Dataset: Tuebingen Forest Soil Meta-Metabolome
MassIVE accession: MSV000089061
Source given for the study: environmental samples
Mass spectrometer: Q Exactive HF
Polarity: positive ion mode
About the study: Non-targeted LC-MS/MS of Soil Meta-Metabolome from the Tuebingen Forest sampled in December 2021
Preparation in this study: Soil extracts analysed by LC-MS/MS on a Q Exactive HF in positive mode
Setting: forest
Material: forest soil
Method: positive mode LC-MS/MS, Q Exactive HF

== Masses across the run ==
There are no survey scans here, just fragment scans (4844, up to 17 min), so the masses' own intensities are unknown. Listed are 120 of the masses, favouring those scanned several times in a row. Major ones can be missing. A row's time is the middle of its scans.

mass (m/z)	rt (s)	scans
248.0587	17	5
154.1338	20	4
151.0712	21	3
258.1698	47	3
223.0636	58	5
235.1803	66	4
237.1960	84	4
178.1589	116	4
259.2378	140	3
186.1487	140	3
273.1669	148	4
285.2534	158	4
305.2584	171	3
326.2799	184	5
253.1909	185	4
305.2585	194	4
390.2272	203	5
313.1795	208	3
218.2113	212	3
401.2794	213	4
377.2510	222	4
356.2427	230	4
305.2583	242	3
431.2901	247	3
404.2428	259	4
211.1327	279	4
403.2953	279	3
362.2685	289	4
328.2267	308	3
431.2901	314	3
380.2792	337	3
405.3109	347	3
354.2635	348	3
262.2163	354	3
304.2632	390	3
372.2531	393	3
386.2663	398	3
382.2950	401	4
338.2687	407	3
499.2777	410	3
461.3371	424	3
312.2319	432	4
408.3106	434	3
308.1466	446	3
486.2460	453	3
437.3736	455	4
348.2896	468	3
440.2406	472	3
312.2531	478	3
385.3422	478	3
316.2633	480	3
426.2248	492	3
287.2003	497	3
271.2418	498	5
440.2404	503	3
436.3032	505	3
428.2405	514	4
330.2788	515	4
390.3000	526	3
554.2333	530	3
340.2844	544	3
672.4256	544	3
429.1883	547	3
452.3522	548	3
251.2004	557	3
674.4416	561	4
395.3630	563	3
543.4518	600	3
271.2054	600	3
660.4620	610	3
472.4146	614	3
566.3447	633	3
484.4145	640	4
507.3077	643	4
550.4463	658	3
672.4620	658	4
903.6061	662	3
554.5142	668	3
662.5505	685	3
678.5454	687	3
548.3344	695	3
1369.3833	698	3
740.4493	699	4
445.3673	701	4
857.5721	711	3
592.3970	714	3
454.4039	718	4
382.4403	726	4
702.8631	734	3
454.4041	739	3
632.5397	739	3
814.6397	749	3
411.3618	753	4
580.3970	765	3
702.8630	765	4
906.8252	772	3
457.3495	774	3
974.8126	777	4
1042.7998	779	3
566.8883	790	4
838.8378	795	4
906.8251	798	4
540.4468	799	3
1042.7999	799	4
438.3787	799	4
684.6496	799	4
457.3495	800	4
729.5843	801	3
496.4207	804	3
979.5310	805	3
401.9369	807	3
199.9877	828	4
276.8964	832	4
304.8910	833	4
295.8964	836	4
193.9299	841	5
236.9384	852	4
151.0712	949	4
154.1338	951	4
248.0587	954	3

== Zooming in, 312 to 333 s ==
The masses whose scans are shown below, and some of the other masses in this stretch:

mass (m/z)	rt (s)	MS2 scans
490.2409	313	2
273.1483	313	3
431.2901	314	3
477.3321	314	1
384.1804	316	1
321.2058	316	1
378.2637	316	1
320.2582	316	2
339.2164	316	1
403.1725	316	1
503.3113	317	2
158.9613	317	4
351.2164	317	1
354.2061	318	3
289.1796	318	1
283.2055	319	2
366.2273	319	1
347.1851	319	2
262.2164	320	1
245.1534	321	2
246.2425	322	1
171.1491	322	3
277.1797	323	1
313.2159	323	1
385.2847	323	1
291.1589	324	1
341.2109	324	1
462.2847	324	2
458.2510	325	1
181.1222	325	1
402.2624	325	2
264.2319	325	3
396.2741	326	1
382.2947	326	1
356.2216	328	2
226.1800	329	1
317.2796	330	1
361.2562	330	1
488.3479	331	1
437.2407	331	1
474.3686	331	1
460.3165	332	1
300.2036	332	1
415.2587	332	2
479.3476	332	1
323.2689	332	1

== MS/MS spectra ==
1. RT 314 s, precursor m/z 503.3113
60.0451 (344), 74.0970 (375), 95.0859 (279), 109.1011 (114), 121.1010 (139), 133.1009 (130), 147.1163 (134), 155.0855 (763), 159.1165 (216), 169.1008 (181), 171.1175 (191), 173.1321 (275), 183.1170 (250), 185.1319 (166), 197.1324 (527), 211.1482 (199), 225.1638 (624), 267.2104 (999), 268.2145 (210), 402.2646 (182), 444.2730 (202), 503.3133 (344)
Tentative composition C28H43N2O6+. Another ion of the same compound would help confirm this. Confidence 0.86.
Fragment ions: 60.0451 C2H6NO+; 74.0970 C4H12N+; 95.0859 C7H11+; 109.1011 C8H13+; 155.0855 C12H11+; 169.1008 C13H13+; 171.1175 C13H15+; 183.1170 C14H15+; 185.1319 C14H17+; 197.1324 C15H17+; 211.1482 C16H19+; 225.1638 C17H21+; 267.2104 C20H27+; 402.2646 C24H36NO4+ (loss of C4H7NO2); 503.3133 C28H43N2O6+ precursor

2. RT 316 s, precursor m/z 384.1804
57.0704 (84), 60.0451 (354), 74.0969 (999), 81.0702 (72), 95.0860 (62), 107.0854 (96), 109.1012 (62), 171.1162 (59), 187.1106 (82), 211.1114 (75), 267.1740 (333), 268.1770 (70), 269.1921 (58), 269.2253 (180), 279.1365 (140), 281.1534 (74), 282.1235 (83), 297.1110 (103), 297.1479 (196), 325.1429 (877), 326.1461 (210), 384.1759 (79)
Tentative composition C22H26NO5+. Another ion of the same compound would help confirm this. Confidence 0.52.
Fragment ions: 57.0704 C4H9+; 60.0451 C2H6NO+; 74.0969 C4H12N+; 81.0702 C6H9+; 95.0860 C7H11+; 107.0854 C8H11+; 109.1012 C8H13+; 171.1162 C13H15+; 211.1114 C15H15O+ (loss of C7H11NO4); 267.1740 C19H23O+ (loss of C3H3NO4); 281.1534 C19H21O2+ (loss of C3H5NO3); 297.1479 C19H21O3+ (loss of C3H5NO2); 325.1429 C20H21O4+ (loss of C2H5NO)

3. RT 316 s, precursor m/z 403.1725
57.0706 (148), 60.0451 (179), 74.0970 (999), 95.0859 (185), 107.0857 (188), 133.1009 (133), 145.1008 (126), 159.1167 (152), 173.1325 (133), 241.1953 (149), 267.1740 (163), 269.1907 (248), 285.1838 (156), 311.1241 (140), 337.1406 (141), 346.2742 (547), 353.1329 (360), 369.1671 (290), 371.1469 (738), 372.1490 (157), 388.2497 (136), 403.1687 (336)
Tentative composition C20H28NaO7+. Confidence 0.58.
Fragment ions: 57.0706 C4H9+; 95.0859 C7H11+; 107.0857 C8H11+; 241.1953 C18H25+ (loss of C2H3NaO7); 267.1740 C19H23O+; 371.1469 C19H24NaO6+ (loss of CH4O); 403.1687 C20H28NaO7+ precursor

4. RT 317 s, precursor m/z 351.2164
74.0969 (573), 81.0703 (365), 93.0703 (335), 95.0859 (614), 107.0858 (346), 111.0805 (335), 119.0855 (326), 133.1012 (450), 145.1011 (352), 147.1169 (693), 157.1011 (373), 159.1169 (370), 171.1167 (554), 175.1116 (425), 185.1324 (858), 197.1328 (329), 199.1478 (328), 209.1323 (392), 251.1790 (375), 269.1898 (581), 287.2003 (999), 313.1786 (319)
C20H31O5+; most likely C20H30O5 as [M+H]+. No structure assigned. Confidence 0.96.
Fragment ions: 81.0703 C6H9+; 93.0703 C7H9+; 95.0859 C7H11+; 107.0858 C8H11+; 111.0805 C7H11O+; 119.0855 C9H11+; 157.1011 C12H13+ (loss of C8H18O5); 171.1167 C13H15+ (loss of C7H16O5); 175.1116 C12H15O+ (loss of C8H16O4); 185.1324 C14H17+ (loss of C6H14O5); 199.1478 C15H19+ (loss of C5H12O5); 251.1790 C19H23+; 269.1898 C19H25O+; 287.2003 C19H27O2+ (loss of CH2O2 + H2O)

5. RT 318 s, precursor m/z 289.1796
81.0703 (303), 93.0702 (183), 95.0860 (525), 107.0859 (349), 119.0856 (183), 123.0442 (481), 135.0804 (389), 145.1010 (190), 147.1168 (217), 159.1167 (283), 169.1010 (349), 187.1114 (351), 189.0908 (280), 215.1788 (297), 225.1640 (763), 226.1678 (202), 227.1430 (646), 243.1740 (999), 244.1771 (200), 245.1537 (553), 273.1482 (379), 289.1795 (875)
Ion formula C18H25O3+; adduct and structure open. Confidence 1.00.
Fragment ions: 81.0703 C6H9+; 93.0702 C7H9+ (loss of C11H16O3); 95.0860 C7H11+ (loss of C11H14O3); 107.0859 C8H11+ (loss of C10H14O3); 119.0856 C9H11+ (loss of C9H14O3); 123.0442 C7H7O2+ (loss of C11H18O); 135.0804 C9H11O+ (loss of C9H14O2); 169.1010 C13H13+ (loss of C5H12O3); 187.1114 C13H15O+ (loss of C5H10O2); 189.0908 C12H13O2+ (loss of C6H12O); 215.1788 C16H23+ (loss of C2H2O3); 225.1640 C17H21+ (loss of CH2O2 + H2O); 227.1430 C16H19O+ (loss of C2H6O2); 243.1740 C17H23O+ (loss of CH2O2); 245.1537 C16H21O2+ (loss of C2H4O); 273.1482 C17H21O3+ (loss of CH4); 289.1795 C18H25O3+ precursor

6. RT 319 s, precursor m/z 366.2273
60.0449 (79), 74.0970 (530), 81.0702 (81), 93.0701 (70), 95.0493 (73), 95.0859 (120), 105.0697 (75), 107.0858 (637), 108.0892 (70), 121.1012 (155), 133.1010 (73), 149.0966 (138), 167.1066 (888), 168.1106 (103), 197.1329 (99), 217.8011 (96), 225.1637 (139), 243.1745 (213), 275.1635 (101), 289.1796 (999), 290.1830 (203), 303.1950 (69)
Ion formula C20H32NO5+; adduct and structure open. Confidence 1.00.
Fragment ions: 81.0702 C6H9+; 93.0701 C7H9+; 95.0493 C6H7O+; 95.0859 C7H11+; 105.0697 C8H9+; 107.0858 C8H11+; 149.0966 C10H13O+; 167.1066 C10H15O2+ (loss of C10H17NO3); 197.1329 C15H17+; 225.1637 C17H21+; 243.1745 C17H23O+ (loss of C3H9NO4); 275.1635 C17H23O3+ (loss of C3H9NO2); 289.1796 C18H25O3+ (loss of C2H7NO2); 303.1950 C19H27O3+ (loss of CH5NO2)

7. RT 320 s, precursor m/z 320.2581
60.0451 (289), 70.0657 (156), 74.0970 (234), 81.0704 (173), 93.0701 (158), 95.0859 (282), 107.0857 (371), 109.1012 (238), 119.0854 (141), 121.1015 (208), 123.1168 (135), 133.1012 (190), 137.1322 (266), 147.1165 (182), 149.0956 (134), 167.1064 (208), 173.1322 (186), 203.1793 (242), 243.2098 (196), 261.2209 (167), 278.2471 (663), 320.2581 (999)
C20H34NO2+; most likely C20H33NO2 as [M+H]+. No structure assigned. Confidence 0.83.
Fragment ions: 60.0451 C2H6NO+; 70.0657 C4H8N+; 74.0970 C4H12N+; 81.0704 C6H9+; 93.0701 C7H9+; 95.0859 C7H11+; 107.0857 C8H11+; 109.1012 C8H13+; 119.0854 C9H11+; 137.1322 C10H17+ (loss of C10H17NO2); 149.0956 C10H13O+ (loss of C10H21NO); 167.1064 C10H15O2+ (loss of C10H19N); 203.1793 C15H23+ (loss of C5H11NO2); 243.2098 C18H27+ (loss of C2H7NO2); 261.2209 C18H29O+ (loss of C2H5NO); 278.2471 C18H32NO+ (loss of C2H2O); 320.2581 C20H34NO2+ precursor

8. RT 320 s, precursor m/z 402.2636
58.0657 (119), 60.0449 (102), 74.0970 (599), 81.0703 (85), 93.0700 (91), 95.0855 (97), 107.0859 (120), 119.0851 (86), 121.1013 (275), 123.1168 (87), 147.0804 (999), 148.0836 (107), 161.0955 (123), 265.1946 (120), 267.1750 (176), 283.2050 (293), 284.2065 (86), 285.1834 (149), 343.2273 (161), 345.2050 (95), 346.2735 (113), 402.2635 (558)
Tentative composition C24H36NO4+. Confidence 0.77.
Fragment ions: 58.0657 C3H8N+; 60.0449 C2H6NO+; 74.0970 C4H12N+; 81.0703 C6H9+; 93.0700 C7H9+; 95.0855 C7H11+; 107.0859 C8H11+; 119.0851 C9H11+; 147.0804 C10H11O+; 161.0955 C11H13O+; 265.1946 C20H25+ (loss of C4H11NO4); 267.1750 C19H23O+ (loss of C5H13NO3); 283.2050 C20H27O+ (loss of C4H9NO3); 343.2273 C22H31O3+ (loss of C2H5NO); 346.2735 C22H36NO2+ (loss of C2O2); 402.2635 C24H36NO4+ precursor

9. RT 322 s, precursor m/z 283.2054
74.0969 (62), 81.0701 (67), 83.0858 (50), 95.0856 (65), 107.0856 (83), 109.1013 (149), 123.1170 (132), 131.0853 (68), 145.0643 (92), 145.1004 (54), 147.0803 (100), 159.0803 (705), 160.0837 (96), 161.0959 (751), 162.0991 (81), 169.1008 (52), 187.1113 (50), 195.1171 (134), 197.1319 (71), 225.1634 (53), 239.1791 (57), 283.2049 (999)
Ion formula C20H27O+; adduct and structure open. Confidence 1.00.
Fragment ions: 81.0701 C6H9+; 83.0858 C6H11+; 95.0856 C7H11+ (loss of C13H16O); 107.0856 C8H11+ (loss of C12H16O); 109.1013 C8H13+ (loss of C12H14O); 145.0643 C10H9O+ (loss of C10H18); 147.0803 C10H11O+ (loss of C10H16); 159.0803 C11H11O+ (loss of C9H16); 161.0959 C11H13O+ (loss of C9H14); 169.1008 C13H13+ (loss of C7H14O); 187.1113 C13H15O+ (loss of C7H12); 195.1171 C15H15+ (loss of C5H12O); 197.1319 C15H17+ (loss of C5H10O); 225.1634 C17H21+ (loss of C3H6O); 239.1791 C18H23+ (loss of C2H4O); 283.2049 C20H27O+ precursor

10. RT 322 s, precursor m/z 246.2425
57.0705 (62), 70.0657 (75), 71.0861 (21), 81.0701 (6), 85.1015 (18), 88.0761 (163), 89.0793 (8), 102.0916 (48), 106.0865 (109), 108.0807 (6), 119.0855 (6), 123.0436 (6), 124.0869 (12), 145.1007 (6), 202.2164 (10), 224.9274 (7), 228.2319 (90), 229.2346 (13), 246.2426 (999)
Ion formula C14H32NO2+; adduct and structure open. Confidence 1.00.
Fragment ions: 57.0705 C4H9+ (loss of C10H23NO2); 71.0861 C5H11+ (loss of C9H21NO2); 85.1015 C6H13+ (loss of C8H19NO2); 202.2164 C12H28NO+ (loss of C2H4O); 228.2319 C14H30NO+ (loss of H2O); 246.2426 C14H32NO2+ precursor

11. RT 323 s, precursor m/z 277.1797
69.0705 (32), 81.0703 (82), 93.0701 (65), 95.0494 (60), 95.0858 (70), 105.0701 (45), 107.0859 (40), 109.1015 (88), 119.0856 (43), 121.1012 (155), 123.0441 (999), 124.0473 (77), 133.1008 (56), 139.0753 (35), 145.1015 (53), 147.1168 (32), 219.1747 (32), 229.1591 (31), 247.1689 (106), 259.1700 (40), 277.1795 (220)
Ion formula C17H25O3+; adduct and structure open. Confidence 1.00.
Fragment ions: 81.0703 C6H9+ (loss of C11H16O3); 93.0701 C7H9+ (loss of C10H16O3); 95.0494 C6H7O+ (loss of C11H18O2); 95.0858 C7H11+ (loss of C10H14O3); 105.0701 C8H9+ (loss of C9H16O3); 107.0859 C8H11+ (loss of C9H14O3); 109.1015 C8H13+ (loss of C9H12O3); 119.0856 C9H11+ (loss of C8H14O3); 123.0441 C7H7O2+ (loss of C10H18O); 247.1689 C16H23O2+ (loss of CH2O); 259.1700 C17H23O2+ (loss of H2O); 277.1795 C17H25O3+ precursor

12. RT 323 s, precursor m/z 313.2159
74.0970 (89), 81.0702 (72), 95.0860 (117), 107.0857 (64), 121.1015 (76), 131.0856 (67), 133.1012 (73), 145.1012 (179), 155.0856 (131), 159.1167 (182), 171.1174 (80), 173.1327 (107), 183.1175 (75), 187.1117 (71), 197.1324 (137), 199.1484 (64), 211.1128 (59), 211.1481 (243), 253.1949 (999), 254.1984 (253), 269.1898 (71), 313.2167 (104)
Ion formula C21H29O2+; adduct and structure open. Confidence 1.00.
Fragment ions: 81.0702 C6H9+; 95.0860 C7H11+; 107.0857 C8H11+; 155.0856 C12H11+ (loss of C9H18O2); 171.1174 C13H15+ (loss of C8H14O2); 183.1175 C14H15+ (loss of C7H14O2); 187.1117 C13H15O+ (loss of C8H14O); 197.1324 C15H17+ (loss of C6H12O2); 199.1484 C15H19+ (loss of C6H10O2); 211.1128 C15H15O+ (loss of C6H14O); 211.1481 C16H19+ (loss of C5H10O2); 253.1949 C19H25+ (loss of C2H4O2); 269.1898 C19H25O+ (loss of C2H4O); 313.2167 C21H29O2+ precursor

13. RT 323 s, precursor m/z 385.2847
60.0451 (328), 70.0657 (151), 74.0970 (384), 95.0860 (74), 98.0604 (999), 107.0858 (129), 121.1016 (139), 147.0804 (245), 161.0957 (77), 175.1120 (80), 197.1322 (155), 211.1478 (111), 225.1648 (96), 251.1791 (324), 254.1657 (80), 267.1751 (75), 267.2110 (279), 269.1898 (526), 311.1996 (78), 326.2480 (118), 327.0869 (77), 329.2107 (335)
By mass alone: 161.0957 C11H13O+, 107.0858 C8H11+, 98.0604 C5H8NO+, 95.0860 C7H11+.

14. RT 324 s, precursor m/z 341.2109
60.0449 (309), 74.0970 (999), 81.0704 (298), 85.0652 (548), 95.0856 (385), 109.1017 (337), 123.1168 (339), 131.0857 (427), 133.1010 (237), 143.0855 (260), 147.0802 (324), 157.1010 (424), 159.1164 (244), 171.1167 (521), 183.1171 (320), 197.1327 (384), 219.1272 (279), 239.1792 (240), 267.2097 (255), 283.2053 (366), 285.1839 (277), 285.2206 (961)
Ion formula C22H29O3+; adduct and structure open. Confidence 0.91.
Fragment ions: 81.0704 C6H9+; 85.0652 C5H9O+; 95.0856 C7H11+; 109.1017 C8H13+; 143.0855 C11H11+ (loss of C11H18O3); 147.0802 C10H11O+ (loss of C12H18O2); 157.1010 C12H13+ (loss of C10H16O3); 171.1167 C13H15+ (loss of C9H14O3); 183.1171 C14H15+ (loss of C8H14O3); 197.1327 C15H17+ (loss of C7H12O3); 239.1792 C18H23+ (loss of C4H6O3); 283.2053 C20H27O+ (loss of C2H2O2); 285.2206 C20H29O+ (loss of C2O2)

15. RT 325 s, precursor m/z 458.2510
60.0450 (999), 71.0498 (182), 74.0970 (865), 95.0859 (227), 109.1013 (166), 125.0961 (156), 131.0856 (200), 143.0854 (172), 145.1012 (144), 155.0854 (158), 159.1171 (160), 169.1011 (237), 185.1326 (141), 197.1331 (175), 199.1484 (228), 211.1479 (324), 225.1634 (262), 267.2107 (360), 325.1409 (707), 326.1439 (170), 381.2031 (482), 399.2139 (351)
Tentative composition C24H37NNaO6+. Another ion of the same compound would help confirm this. Confidence 0.55.
Fragment ions: 60.0450 C2H6NO+; 71.0498 C4H7O+; 74.0970 C4H12N+; 95.0859 C7H11+; 109.1013 C8H13+; 125.0961 C8H13O+; 143.0854 C11H11+; 155.0854 C12H11+; 169.1011 C13H13+; 185.1326 C14H17+; 197.1331 C15H17+; 199.1484 C15H19+; 211.1479 C16H19+; 225.1634 C17H21+; 267.2107 C20H27+ (loss of C4H10NNaO6); 325.1409 C18H22NaO4+ (loss of C6H15NO2); 381.2031 C22H30NaO4+ (loss of C2H7NO2); 399.2139 C22H32NaO5+ (loss of C2H5NO)

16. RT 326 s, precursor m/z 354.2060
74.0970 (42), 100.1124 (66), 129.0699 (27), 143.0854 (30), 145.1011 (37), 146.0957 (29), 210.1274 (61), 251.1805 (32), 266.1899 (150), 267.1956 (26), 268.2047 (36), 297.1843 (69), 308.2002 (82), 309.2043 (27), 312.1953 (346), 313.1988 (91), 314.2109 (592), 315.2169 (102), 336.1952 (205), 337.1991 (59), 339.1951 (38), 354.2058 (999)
Ion formula C22H28NO3+; adduct and structure open. Confidence 1.00.
Fragment ions: 74.0970 C4H12N+; 100.1124 C6H14N+; 129.0699 C10H9+; 143.0854 C11H11+; 146.0957 C10H12N+; 210.1274 C15H16N+ (loss of C7H12O3); 251.1805 C19H23+ (loss of C3H5NO3); 266.1899 C19H24N+ (loss of C3H4O3); 297.1843 C20H25O2+ (loss of C2H3NO); 308.2002 C21H26NO+ (loss of CH2O2); 312.1953 C20H26NO2+ (loss of C2H2O); 336.1952 C22H26NO2+ (loss of H2O); 354.2058 C22H28NO3+ precursor

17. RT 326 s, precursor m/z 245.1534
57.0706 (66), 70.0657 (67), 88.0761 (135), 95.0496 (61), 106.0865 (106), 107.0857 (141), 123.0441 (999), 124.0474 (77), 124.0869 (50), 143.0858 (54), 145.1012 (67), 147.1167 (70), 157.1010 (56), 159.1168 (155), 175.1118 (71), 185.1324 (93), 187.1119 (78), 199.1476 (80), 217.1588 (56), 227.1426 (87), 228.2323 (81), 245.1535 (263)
Ion formula C16H21O2+; adduct and structure open. Confidence 0.99.
Fragment ions: 57.0706 C4H9+ (loss of C12H12O2); 95.0496 C6H7O+ (loss of C10H14O); 107.0857 C8H11+ (loss of C8H10O2); 123.0441 C7H7O2+ (loss of C9H14); 143.0858 C11H11+ (loss of C5H10O2); 157.1010 C12H13+ (loss of C4H8O2); 175.1118 C12H15O+ (loss of C4H6O); 185.1324 C14H17+ (loss of C2H4O2); 187.1119 C13H15O+ (loss of C3H6O); 199.1476 C15H19+ (loss of CH2O2); 217.1588 C15H21O+ (loss of CO); 227.1426 C16H19O+ (loss of H2O); 245.1535 C16H21O2+ precursor

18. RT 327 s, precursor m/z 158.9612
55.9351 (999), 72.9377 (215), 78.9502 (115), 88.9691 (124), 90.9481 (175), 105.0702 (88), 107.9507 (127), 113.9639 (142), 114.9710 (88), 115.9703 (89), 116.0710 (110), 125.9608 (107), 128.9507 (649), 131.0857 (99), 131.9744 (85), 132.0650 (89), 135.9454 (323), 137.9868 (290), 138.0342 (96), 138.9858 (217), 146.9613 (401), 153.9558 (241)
Likely inorganic or metal-containing ion. Confidence 0.80.

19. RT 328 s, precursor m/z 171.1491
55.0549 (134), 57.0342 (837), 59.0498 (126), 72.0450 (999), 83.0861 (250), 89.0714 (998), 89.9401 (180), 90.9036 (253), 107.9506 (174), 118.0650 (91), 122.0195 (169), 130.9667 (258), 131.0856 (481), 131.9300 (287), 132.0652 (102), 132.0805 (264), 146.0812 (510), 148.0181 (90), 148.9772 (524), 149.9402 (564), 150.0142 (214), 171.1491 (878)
C9H19N2O+; most likely C9H18N2O as [M+H]+. No structure assigned.

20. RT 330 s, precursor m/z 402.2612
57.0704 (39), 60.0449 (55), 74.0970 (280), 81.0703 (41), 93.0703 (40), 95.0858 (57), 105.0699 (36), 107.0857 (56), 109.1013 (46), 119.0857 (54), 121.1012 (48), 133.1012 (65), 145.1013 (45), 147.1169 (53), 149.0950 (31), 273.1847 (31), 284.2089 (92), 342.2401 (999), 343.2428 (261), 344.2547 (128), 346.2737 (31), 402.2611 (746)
Tentative composition C22H37NNaO4+. Confidence 0.57.
Fragment ions: 60.0449 C2H6NO+; 74.0970 C4H12N+; 81.0703 C6H9+; 93.0703 C7H9+; 95.0858 C7H11+; 107.0857 C8H11+; 109.1013 C8H13+; 119.0857 C9H11+; 342.2401 C20H33NNaO2+ (loss of C2H4O2); 402.2611 C22H37NNaO4+ precursor

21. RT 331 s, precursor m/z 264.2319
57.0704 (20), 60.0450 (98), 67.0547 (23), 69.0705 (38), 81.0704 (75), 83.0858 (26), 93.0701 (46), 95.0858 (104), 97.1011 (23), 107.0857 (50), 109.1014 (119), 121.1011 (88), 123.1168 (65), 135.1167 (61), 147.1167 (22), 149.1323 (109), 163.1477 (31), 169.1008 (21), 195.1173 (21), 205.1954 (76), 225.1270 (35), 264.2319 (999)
C17H30NO+; most likely C17H29NO as [M+H]+. No structure assigned. Confidence 0.89.
Fragment ions: 57.0704 C4H9+; 60.0450 C2H6NO+; 67.0547 C5H7+ (loss of C12H23NO); 69.0705 C5H9+ (loss of C12H21NO); 81.0704 C6H9+ (loss of C11H21NO); 83.0858 C6H11+ (loss of C11H19NO); 93.0701 C7H9+ (loss of C10H21NO); 95.0858 C7H11+ (loss of C10H19NO); 97.1011 C7H13+ (loss of C10H17NO); 107.0857 C8H11+ (loss of C9H19NO); 109.1014 C8H13+ (loss of C9H17NO); 149.1323 C11H17+ (loss of C6H13NO); 163.1477 C12H19+ (loss of C5H11NO); 205.1954 C15H25+ (loss of C2H5NO); 264.2319 C17H30NO+ precursor

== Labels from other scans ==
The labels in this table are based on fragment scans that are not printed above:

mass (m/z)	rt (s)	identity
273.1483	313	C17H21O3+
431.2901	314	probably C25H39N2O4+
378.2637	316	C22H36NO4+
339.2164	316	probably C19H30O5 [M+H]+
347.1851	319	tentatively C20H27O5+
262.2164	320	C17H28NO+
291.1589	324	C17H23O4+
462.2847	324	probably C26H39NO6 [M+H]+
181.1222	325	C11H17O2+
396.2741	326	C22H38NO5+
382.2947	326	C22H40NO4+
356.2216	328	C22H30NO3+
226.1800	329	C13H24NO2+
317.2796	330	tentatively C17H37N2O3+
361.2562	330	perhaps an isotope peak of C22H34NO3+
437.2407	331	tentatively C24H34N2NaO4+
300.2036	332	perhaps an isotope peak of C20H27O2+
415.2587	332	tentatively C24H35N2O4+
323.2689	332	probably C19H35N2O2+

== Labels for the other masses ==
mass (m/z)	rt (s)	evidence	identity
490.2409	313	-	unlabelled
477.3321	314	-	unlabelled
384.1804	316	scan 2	tentatively C22H26NO5+
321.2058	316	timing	probably [M+H-H2O]+ of the molecule that gives 339.2164 (C19H30O5)
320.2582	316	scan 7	probably C20H33NO2 [M+H]+
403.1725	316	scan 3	tentatively C20H28NaO7+
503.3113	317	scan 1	tentatively C28H43N2O6+
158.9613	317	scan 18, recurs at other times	probably an inorganic or metal-containing ion (perhaps background, or a peak's tail)
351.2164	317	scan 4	probably C20H30O5 [M+H]+
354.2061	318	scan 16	C22H28NO3+
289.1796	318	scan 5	C18H25O3+
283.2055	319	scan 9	C20H27O+
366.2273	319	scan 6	C20H32NO5+
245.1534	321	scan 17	C16H21O2+
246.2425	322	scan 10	C14H32NO2+
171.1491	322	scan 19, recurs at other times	probably C9H18N2O [M+H]+ (perhaps background, or a peak's tail)
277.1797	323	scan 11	C17H25O3+
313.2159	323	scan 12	C21H29O2+
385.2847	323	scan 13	unlabelled
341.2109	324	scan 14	C22H29O3+
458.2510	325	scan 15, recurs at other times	tentatively C24H37NNaO6+ (perhaps background, or a peak's tail)
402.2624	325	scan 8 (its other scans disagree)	tentatively C24H36NO4+
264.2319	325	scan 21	probably C17H29NO [M+H]+
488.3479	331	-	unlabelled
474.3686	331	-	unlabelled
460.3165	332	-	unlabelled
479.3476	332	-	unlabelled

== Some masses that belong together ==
- At 316 s, 2 masses probably come from one molecule, C19H30O5: 339.2164 [M+H]+ and 321.2058 [M+H-H2O]+.